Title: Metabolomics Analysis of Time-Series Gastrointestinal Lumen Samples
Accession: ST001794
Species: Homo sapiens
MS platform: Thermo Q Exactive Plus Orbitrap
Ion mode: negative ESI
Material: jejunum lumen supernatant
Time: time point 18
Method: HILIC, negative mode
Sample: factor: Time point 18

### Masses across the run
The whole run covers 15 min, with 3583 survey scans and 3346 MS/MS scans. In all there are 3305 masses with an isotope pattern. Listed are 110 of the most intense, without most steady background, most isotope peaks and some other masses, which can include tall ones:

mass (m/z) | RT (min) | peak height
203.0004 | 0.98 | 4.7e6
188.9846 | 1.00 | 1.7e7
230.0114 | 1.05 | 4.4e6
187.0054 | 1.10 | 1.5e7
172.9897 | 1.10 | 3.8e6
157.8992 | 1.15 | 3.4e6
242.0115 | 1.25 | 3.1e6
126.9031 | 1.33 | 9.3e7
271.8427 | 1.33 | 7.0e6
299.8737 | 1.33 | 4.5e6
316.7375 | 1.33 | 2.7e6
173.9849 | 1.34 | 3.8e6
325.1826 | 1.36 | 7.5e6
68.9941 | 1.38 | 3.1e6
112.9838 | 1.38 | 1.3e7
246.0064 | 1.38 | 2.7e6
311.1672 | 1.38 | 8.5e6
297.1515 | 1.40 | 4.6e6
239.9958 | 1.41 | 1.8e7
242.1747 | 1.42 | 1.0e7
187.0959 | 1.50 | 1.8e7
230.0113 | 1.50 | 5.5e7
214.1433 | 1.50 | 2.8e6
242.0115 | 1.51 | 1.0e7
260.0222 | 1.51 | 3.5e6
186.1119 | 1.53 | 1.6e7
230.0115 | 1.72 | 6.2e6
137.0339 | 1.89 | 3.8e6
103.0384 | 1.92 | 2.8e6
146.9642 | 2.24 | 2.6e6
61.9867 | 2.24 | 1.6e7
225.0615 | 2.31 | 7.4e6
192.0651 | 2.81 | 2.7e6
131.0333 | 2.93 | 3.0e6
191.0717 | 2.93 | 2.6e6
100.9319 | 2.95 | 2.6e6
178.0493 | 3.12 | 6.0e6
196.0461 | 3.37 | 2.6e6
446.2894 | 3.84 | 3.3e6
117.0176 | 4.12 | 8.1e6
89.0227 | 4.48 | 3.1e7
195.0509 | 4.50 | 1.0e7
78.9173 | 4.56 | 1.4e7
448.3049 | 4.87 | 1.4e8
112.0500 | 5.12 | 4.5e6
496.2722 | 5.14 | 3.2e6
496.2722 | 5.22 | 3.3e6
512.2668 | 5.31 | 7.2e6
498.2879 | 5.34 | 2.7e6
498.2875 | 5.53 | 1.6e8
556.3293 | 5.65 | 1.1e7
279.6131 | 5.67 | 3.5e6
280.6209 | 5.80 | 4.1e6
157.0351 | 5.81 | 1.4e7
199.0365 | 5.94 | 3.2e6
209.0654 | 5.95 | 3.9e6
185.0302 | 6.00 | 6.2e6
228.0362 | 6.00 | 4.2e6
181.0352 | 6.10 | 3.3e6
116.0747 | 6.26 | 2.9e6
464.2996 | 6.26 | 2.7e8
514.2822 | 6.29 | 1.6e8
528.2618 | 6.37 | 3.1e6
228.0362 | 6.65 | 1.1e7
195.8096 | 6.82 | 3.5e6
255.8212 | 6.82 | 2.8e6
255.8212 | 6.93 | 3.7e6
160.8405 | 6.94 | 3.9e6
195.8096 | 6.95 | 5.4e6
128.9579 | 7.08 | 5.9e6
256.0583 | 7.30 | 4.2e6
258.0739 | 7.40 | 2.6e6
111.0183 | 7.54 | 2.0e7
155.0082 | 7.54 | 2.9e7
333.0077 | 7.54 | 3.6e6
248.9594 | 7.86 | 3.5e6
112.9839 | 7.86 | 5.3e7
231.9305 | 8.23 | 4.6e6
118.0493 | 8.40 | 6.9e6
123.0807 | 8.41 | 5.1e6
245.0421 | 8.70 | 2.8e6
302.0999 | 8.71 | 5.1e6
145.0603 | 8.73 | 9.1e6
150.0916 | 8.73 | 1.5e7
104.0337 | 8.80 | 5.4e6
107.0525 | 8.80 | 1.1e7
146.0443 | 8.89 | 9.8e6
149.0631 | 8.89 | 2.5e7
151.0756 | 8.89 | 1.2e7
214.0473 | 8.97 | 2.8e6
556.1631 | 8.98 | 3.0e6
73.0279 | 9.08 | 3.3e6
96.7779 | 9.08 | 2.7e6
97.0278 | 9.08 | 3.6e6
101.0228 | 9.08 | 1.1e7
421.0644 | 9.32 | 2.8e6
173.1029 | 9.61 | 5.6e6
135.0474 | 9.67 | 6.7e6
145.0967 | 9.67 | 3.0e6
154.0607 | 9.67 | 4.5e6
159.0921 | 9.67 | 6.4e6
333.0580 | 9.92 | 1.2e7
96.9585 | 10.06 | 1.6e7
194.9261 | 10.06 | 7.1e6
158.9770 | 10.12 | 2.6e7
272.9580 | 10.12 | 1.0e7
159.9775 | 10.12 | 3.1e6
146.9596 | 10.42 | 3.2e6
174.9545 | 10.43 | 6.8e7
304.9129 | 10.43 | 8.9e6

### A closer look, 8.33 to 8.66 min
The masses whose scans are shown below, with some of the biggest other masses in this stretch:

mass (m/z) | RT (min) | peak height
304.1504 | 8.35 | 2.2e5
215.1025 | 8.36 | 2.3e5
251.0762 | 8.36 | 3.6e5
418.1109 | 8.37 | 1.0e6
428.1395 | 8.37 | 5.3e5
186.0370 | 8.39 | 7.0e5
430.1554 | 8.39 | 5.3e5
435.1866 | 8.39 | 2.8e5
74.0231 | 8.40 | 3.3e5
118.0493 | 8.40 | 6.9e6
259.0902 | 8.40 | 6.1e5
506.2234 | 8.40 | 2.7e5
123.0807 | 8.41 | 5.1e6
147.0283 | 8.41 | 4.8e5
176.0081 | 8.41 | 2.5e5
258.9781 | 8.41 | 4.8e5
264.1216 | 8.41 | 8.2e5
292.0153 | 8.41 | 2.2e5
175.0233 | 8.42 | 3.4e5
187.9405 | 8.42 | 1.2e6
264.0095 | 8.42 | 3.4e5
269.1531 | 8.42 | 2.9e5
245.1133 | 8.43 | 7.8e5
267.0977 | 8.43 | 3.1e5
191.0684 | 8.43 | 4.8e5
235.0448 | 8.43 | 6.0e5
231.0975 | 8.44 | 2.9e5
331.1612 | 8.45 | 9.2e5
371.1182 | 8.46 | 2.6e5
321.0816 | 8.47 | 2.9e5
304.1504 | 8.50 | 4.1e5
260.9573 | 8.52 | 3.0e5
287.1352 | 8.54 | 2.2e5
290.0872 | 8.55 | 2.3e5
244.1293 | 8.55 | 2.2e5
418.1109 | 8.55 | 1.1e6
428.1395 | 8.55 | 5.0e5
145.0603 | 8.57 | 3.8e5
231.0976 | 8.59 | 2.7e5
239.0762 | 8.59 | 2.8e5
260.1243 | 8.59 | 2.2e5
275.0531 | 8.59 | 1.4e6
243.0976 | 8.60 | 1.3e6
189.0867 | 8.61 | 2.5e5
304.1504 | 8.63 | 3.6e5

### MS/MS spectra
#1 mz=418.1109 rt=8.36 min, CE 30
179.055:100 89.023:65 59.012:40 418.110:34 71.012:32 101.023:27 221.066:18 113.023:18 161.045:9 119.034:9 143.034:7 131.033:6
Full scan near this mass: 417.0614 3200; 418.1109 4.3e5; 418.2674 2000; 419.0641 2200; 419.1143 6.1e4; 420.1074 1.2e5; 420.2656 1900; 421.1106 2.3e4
Neutral formula C14H25NO11 ([M+Cl]-); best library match Gal.beta.1-4GlcNAc, SMILES CC(=O)NC1C(O)OC(CO)C(OC2OC(CO)C(O)C(O)C2O)C1O. Isomers are not excluded. (Organic oxygen compounds / Organooxygen compounds).
Assigned peaks:
- 418.110 C14H25ClNO11- precursor
- 221.066 C11H11NO4-•
- 179.055 C6H11O6-
- 161.045 C6H9O5-
- 143.034 C6H7O4-
- 131.033 C5H7O4-
- 119.034 C4H7O4-
- 113.023 C5H5O3-
- 101.023 C4H5O3-
- 89.023 C3H5O3-
- 71.012 C3H3O2-
- 59.012 C2H3O2-

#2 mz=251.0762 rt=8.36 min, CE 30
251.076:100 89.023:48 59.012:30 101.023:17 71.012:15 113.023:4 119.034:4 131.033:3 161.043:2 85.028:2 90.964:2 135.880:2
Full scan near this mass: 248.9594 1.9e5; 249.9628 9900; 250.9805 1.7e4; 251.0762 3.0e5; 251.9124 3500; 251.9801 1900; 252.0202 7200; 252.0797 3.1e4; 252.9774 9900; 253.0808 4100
C9H15O8-; most likely C9H16O8 as [M-H]-. No structure assigned.
Assigned peaks:
- 251.076 C9H15O8- precursor
- 161.043 C6H9O5-
- 131.033 C5H7O4-
- 119.034 C4H7O4-
- 113.023 C5H5O3-
- 101.023 C4H5O3-
- 89.023 C3H5O3-
- 85.028 C4H5O2-
- 71.012 C3H3O2-
- 59.012 C2H3O2-
Ranked candidates for C9H16O8 [M-H]-:
- 0.15 CC(OC1OC(CO)C(O)C(O)C1O)C(=O)O (in silico)
- 0.85 none of these

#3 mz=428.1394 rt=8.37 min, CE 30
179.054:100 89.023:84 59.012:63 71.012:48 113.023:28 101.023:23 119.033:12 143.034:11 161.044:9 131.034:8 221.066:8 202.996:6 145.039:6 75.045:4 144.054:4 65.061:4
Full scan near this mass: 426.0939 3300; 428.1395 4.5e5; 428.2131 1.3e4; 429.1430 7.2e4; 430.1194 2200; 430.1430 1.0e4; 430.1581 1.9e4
Elutes with scan 1, and the two masses fit one molecule, C14H25NO11, as [M+Cl]- there and [M+HCOO]- here. [M+HCOO]-, C14H25NO11, CC(=O)NC1C(O)OC(CO)C(OC2OC(CO)C(O)C(O)C2O)C1O, Gal.beta.1-4GlcNAc [level 2] Regioisomers cannot be ruled out by MS2. Compound class: Organic oxygen compounds > Organooxygen compounds.
Assigned peaks:
- 179.054 C6H11O6-
- 161.044 C6H9O5-
- 143.034 C6H7O4-
- 131.034 C5H7O4-
- 119.033 C4H7O4-
- 113.023 C5H5O3-
- 101.023 C4H5O3-
- 89.023 C3H5O3-
- 71.012 C3H3O2-
- 59.012 C2H3O2-

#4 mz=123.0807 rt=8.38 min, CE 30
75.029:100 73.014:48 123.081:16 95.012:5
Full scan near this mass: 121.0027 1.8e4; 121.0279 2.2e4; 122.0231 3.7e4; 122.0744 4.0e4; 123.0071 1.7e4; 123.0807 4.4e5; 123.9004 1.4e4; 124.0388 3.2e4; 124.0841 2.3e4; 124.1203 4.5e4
Best ion formula, uncertain: C8H11O-. A better scan would help confirm this. Much of the strong signal is not assigned to this ion.

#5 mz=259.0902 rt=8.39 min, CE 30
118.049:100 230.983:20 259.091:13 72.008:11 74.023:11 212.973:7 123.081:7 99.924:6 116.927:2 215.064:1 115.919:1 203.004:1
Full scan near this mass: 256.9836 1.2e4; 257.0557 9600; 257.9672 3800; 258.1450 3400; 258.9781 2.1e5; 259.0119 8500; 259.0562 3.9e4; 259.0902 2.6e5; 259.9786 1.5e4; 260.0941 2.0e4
Fragments with one fitting formula: 118.049 C4H8NO3-, 74.023 C2H4NO2-, 72.008 C2H2NO2-. The spectrum may be mixed.

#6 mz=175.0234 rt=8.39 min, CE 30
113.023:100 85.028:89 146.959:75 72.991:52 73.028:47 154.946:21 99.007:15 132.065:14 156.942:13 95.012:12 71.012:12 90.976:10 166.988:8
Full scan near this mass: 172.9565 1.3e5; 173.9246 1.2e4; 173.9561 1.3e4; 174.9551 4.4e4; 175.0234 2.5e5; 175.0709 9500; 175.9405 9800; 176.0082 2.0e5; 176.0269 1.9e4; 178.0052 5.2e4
Ion formula C6H7O6-; adduct and structure open.
Assigned peaks:
- 113.023 C5H5O3-
- 99.007 C4H3O3-
- 95.012 C5H3O2-
- 85.028 C4H5O2-
- 73.028 C3H5O2-
- 72.991 C2HO3-
- 71.012 C3H3O2-

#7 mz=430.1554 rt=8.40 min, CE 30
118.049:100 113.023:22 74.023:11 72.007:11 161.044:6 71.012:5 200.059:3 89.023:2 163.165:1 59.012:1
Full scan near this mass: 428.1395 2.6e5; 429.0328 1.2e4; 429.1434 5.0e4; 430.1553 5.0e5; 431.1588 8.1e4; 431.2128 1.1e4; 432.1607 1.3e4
Best ion formula, uncertain: C15H28NO13-.
Assigned peaks:
- 161.044 C6H9O5-
- 118.049 C4H8NO3-
- 113.023 C5H5O3-
- 74.023 C2H4NO2-
- 72.007 C2H2NO2-
- 71.012 C3H3O2-

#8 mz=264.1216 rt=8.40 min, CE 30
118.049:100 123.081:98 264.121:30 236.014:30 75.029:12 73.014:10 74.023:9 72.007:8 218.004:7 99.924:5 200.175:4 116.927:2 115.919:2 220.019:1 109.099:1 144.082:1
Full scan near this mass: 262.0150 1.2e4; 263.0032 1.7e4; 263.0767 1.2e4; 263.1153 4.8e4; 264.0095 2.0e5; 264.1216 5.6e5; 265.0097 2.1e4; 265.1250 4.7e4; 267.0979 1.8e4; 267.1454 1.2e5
Tentative formulas, best first: C14H18NO4- 0.66. If right, neutral C14H19NO4, [M-H]-. Assuming C14H18NO4-: assigned ions: 123.081 C8H11O-, 118.049 C4H8NO3-, 74.023 C2H4NO2-, 72.007 C2H2NO2-.

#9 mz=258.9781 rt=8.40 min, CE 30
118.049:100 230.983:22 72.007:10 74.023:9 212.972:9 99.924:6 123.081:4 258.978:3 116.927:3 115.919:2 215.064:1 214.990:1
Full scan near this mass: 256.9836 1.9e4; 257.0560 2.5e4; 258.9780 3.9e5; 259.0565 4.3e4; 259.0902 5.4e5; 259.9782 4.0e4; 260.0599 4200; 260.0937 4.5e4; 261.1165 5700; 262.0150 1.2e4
Fragments with one fitting formula: 72.007 C2H2NO2-. Tentative formulas, best first: C5H8ClN2O6S- 0.09. The spectrum may be mixed.

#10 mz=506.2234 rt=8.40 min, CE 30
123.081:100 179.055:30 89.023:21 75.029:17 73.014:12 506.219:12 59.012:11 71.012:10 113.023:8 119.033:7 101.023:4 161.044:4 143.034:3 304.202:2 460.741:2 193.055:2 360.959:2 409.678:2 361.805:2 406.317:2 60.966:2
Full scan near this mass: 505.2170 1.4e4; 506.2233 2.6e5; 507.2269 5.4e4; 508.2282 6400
Fragments with one fitting formula: 123.081 C8H11O-, 113.023 C5H5O3-, 89.023 C3H5O3-, 71.012 C3H3O2-, 59.012 C2H3O2-.

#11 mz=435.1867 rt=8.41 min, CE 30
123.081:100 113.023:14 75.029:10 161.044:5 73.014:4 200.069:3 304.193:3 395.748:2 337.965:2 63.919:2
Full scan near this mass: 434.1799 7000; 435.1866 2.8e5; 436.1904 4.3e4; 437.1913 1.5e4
Fragments with one fitting formula: 123.081 C8H11O-, 113.023 C5H5O3-. Tentative formulas, best first: C20H27N4O7- 0.34.

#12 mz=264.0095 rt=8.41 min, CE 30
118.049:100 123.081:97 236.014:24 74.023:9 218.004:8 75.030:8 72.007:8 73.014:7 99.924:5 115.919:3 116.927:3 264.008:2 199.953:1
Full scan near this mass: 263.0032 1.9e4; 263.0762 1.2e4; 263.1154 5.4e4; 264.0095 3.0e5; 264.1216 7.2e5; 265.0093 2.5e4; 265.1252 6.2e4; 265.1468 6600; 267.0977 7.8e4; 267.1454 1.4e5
Tentative formulas, best first: C9H11ClNO4S- 0.72; C8H11NO5PS- 0.15. Assuming C9H11ClNO4S-: assigned product ions: 236.014 C8H11ClNO3S-, 218.004 C8H9ClNO2S-, 123.081 C8H11O-, 118.049 C4H8NO3-, 74.023 C2H4NO2-, 72.007 C2H2NO2-. The spectrum may be mixed.

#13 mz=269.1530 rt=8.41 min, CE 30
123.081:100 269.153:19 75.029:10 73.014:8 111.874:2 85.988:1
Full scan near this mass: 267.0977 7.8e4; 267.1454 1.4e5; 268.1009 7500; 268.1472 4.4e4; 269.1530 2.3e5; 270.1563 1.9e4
Best ion formula, uncertain: C18H21O2-.
Assigned peaks:
- 269.153 C18H21O2- precursor
- 123.081 C8H11O-

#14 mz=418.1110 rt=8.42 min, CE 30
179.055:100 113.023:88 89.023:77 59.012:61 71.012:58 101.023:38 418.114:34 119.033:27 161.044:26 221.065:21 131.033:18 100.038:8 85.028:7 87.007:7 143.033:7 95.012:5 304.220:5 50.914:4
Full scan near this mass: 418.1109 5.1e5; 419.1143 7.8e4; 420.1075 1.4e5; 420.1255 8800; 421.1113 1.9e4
Neutral formula C14H25NO11 ([M+Cl]-); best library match Gal.beta.1-4GlcNAc, SMILES CC(=O)NC1C(O)OC(CO)C(OC2OC(CO)C(O)C(O)C2O)C1O. Regioisomers cannot be ruled out by MS2. (Organic oxygen compounds > Organooxygen compounds).
Assigned peaks:
- 221.065 C8H13O7-
- 179.055 C6H11O6-
- 161.044 C6H9O5-
- 143.033 C6H7O4-
- 131.033 C5H7O4-
- 119.033 C4H7O4-
- 113.023 C5H5O3-
- 101.023 C4H5O3-
- 89.023 C3H5O3-
- 71.012 C3H3O2-
- 59.012 C2H3O2-

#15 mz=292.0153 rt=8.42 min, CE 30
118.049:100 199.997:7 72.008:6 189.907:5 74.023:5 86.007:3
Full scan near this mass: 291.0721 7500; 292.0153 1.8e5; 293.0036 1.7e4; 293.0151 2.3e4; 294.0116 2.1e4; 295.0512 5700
Fragments with one fitting formula: 74.023 C2H4NO2-, 72.008 C2H2NO2-.

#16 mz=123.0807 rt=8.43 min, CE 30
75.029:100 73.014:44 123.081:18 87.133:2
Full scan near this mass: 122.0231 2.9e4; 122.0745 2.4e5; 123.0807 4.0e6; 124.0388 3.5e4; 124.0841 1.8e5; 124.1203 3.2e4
Best ion formula, uncertain: C8H11O-. A better scan would help confirm this. Much of the strong signal is not assigned to this ion.

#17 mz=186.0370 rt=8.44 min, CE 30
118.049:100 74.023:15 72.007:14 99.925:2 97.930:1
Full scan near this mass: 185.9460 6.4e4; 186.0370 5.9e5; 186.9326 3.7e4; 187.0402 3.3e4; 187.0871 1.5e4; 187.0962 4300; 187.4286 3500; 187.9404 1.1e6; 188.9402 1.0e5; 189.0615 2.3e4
C5H9NNaO5-; most likely C4H9NO3 as [M-H+HCOONa]-. No structure assigned. This ion alone may not settle the call.
Assigned peaks:
- 118.049 C4H8NO3-
- 74.023 C2H4NO2-
- 72.007 C2H2NO2-

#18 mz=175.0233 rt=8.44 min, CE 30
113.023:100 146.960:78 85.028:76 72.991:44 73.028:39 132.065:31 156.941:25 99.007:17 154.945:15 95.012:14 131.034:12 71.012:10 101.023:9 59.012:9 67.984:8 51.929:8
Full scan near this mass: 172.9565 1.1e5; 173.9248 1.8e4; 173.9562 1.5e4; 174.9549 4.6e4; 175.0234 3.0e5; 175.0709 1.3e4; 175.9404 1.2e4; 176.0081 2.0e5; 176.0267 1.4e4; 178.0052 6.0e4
Ion formula C6H7O6-; adduct and structure open.
Assigned peaks:
- 131.034 C5H7O4-
- 113.023 C5H5O3-
- 101.023 C4H5O3-
- 99.007 C4H3O3-
- 95.012 C5H3O2-
- 85.028 C4H5O2-
- 73.028 C3H5O2-
- 72.991 C2HO3-
- 71.012 C3H3O2-
- 59.012 C2H3O2-

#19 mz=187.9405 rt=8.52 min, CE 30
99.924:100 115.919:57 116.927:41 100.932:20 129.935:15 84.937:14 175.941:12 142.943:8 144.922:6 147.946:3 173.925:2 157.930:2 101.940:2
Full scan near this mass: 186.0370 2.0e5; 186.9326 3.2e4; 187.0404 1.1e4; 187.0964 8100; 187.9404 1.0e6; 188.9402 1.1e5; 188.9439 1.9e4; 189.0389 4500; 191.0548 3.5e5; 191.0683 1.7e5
Likely inorganic or metal-containing ion.

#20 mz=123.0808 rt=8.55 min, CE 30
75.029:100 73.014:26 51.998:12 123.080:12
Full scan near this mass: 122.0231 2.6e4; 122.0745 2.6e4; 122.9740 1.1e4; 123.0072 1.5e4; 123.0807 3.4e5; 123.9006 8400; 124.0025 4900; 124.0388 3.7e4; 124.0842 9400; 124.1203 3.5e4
Best ion formula, uncertain: C8H11O-. Much of the strong signal is not assigned to this ion.

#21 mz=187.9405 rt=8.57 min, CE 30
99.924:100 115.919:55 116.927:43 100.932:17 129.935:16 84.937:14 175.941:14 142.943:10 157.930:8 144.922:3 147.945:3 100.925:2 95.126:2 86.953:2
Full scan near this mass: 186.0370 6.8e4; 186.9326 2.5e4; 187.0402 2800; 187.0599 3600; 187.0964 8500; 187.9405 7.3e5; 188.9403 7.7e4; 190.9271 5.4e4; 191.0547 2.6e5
Likely inorganic or metal-containing ion.

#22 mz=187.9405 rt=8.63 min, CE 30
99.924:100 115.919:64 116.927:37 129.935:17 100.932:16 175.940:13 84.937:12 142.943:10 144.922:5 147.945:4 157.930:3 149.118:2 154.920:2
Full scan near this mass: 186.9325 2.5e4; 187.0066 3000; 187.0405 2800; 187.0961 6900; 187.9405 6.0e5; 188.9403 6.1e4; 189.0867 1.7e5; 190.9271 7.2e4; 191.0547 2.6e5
Likely inorganic or metal-containing ion.

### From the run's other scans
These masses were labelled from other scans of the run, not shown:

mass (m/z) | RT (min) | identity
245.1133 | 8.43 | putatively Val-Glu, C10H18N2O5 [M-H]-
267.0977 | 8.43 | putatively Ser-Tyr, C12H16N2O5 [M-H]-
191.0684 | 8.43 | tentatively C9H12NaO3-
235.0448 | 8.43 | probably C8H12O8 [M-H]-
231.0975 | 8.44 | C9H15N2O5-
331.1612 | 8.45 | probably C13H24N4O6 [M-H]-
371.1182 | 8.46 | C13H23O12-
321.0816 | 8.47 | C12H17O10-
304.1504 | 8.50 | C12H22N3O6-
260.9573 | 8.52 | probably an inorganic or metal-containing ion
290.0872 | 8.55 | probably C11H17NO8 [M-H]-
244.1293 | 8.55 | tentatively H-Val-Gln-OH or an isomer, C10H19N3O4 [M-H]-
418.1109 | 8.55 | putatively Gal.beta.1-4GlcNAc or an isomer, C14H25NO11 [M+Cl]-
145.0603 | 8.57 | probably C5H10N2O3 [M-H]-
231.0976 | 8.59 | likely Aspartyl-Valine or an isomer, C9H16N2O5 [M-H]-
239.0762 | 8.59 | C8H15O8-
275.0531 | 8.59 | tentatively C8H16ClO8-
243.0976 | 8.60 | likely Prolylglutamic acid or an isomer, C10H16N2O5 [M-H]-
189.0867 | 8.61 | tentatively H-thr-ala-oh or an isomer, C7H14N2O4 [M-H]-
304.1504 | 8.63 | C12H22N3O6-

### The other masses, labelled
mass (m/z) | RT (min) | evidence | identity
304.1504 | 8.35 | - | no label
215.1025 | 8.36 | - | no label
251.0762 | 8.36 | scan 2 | probably C9H16O8 [M-H]-
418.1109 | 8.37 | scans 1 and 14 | putatively Gal.beta.1-4GlcNAc or an isomer, C14H25NO11 [M+Cl]-
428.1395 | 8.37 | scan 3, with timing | probably [M+HCOO]- of the molecule that gives 418.1109 (putatively Gal.beta.1-4GlcNAc or an isomer)
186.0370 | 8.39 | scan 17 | probably C4H9NO3 [M-H+HCOONa]-
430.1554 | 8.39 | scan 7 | tentatively C15H28NO13-
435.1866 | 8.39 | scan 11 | no label
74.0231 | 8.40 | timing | probably an in-source fragment of the molecule that gives 186.0370 (C4H9NO3)
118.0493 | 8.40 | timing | probably [M-H]- of the molecule that gives 186.0370 (C4H9NO3)
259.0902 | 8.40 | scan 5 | no label
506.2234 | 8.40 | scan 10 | no label
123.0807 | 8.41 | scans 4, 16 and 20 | tentatively C8H11O- (the spectrum may be mixed)
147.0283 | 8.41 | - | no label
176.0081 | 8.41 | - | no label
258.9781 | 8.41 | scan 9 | no label
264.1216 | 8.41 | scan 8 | no label
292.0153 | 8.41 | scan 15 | no label
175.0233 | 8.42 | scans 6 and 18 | C6H7O6-
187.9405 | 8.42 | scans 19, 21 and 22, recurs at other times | probably an inorganic or metal-containing ion (perhaps background, or a peak's tail)
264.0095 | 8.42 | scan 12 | no label
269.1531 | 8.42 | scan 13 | tentatively C18H21O2-
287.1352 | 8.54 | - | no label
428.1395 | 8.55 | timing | probably [M+HCOO]- of the molecule that gives 418.1109 (putatively Gal.beta.1-4GlcNAc or an isomer)
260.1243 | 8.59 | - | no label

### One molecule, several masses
- At 8.37 min, 2 masses probably come from one molecule, putatively Gal.beta.1-4GlcNAc or an isomer (C14H25NO11): 418.1109 [M+Cl]- and 428.1395 [M+HCOO]-.
- At 8.39 min, 3 masses probably come from one molecule, C4H9NO3: 186.0370 [M-H+HCOONa]-, 118.0493 [M-H]- and 74.0231 fragment.
- At 8.55 min, 2 masses probably come from one molecule, putatively Gal.beta.1-4GlcNAc or an isomer (C14H25NO11): 418.1109 [M+Cl]- and 428.1395 [M+HCOO]-.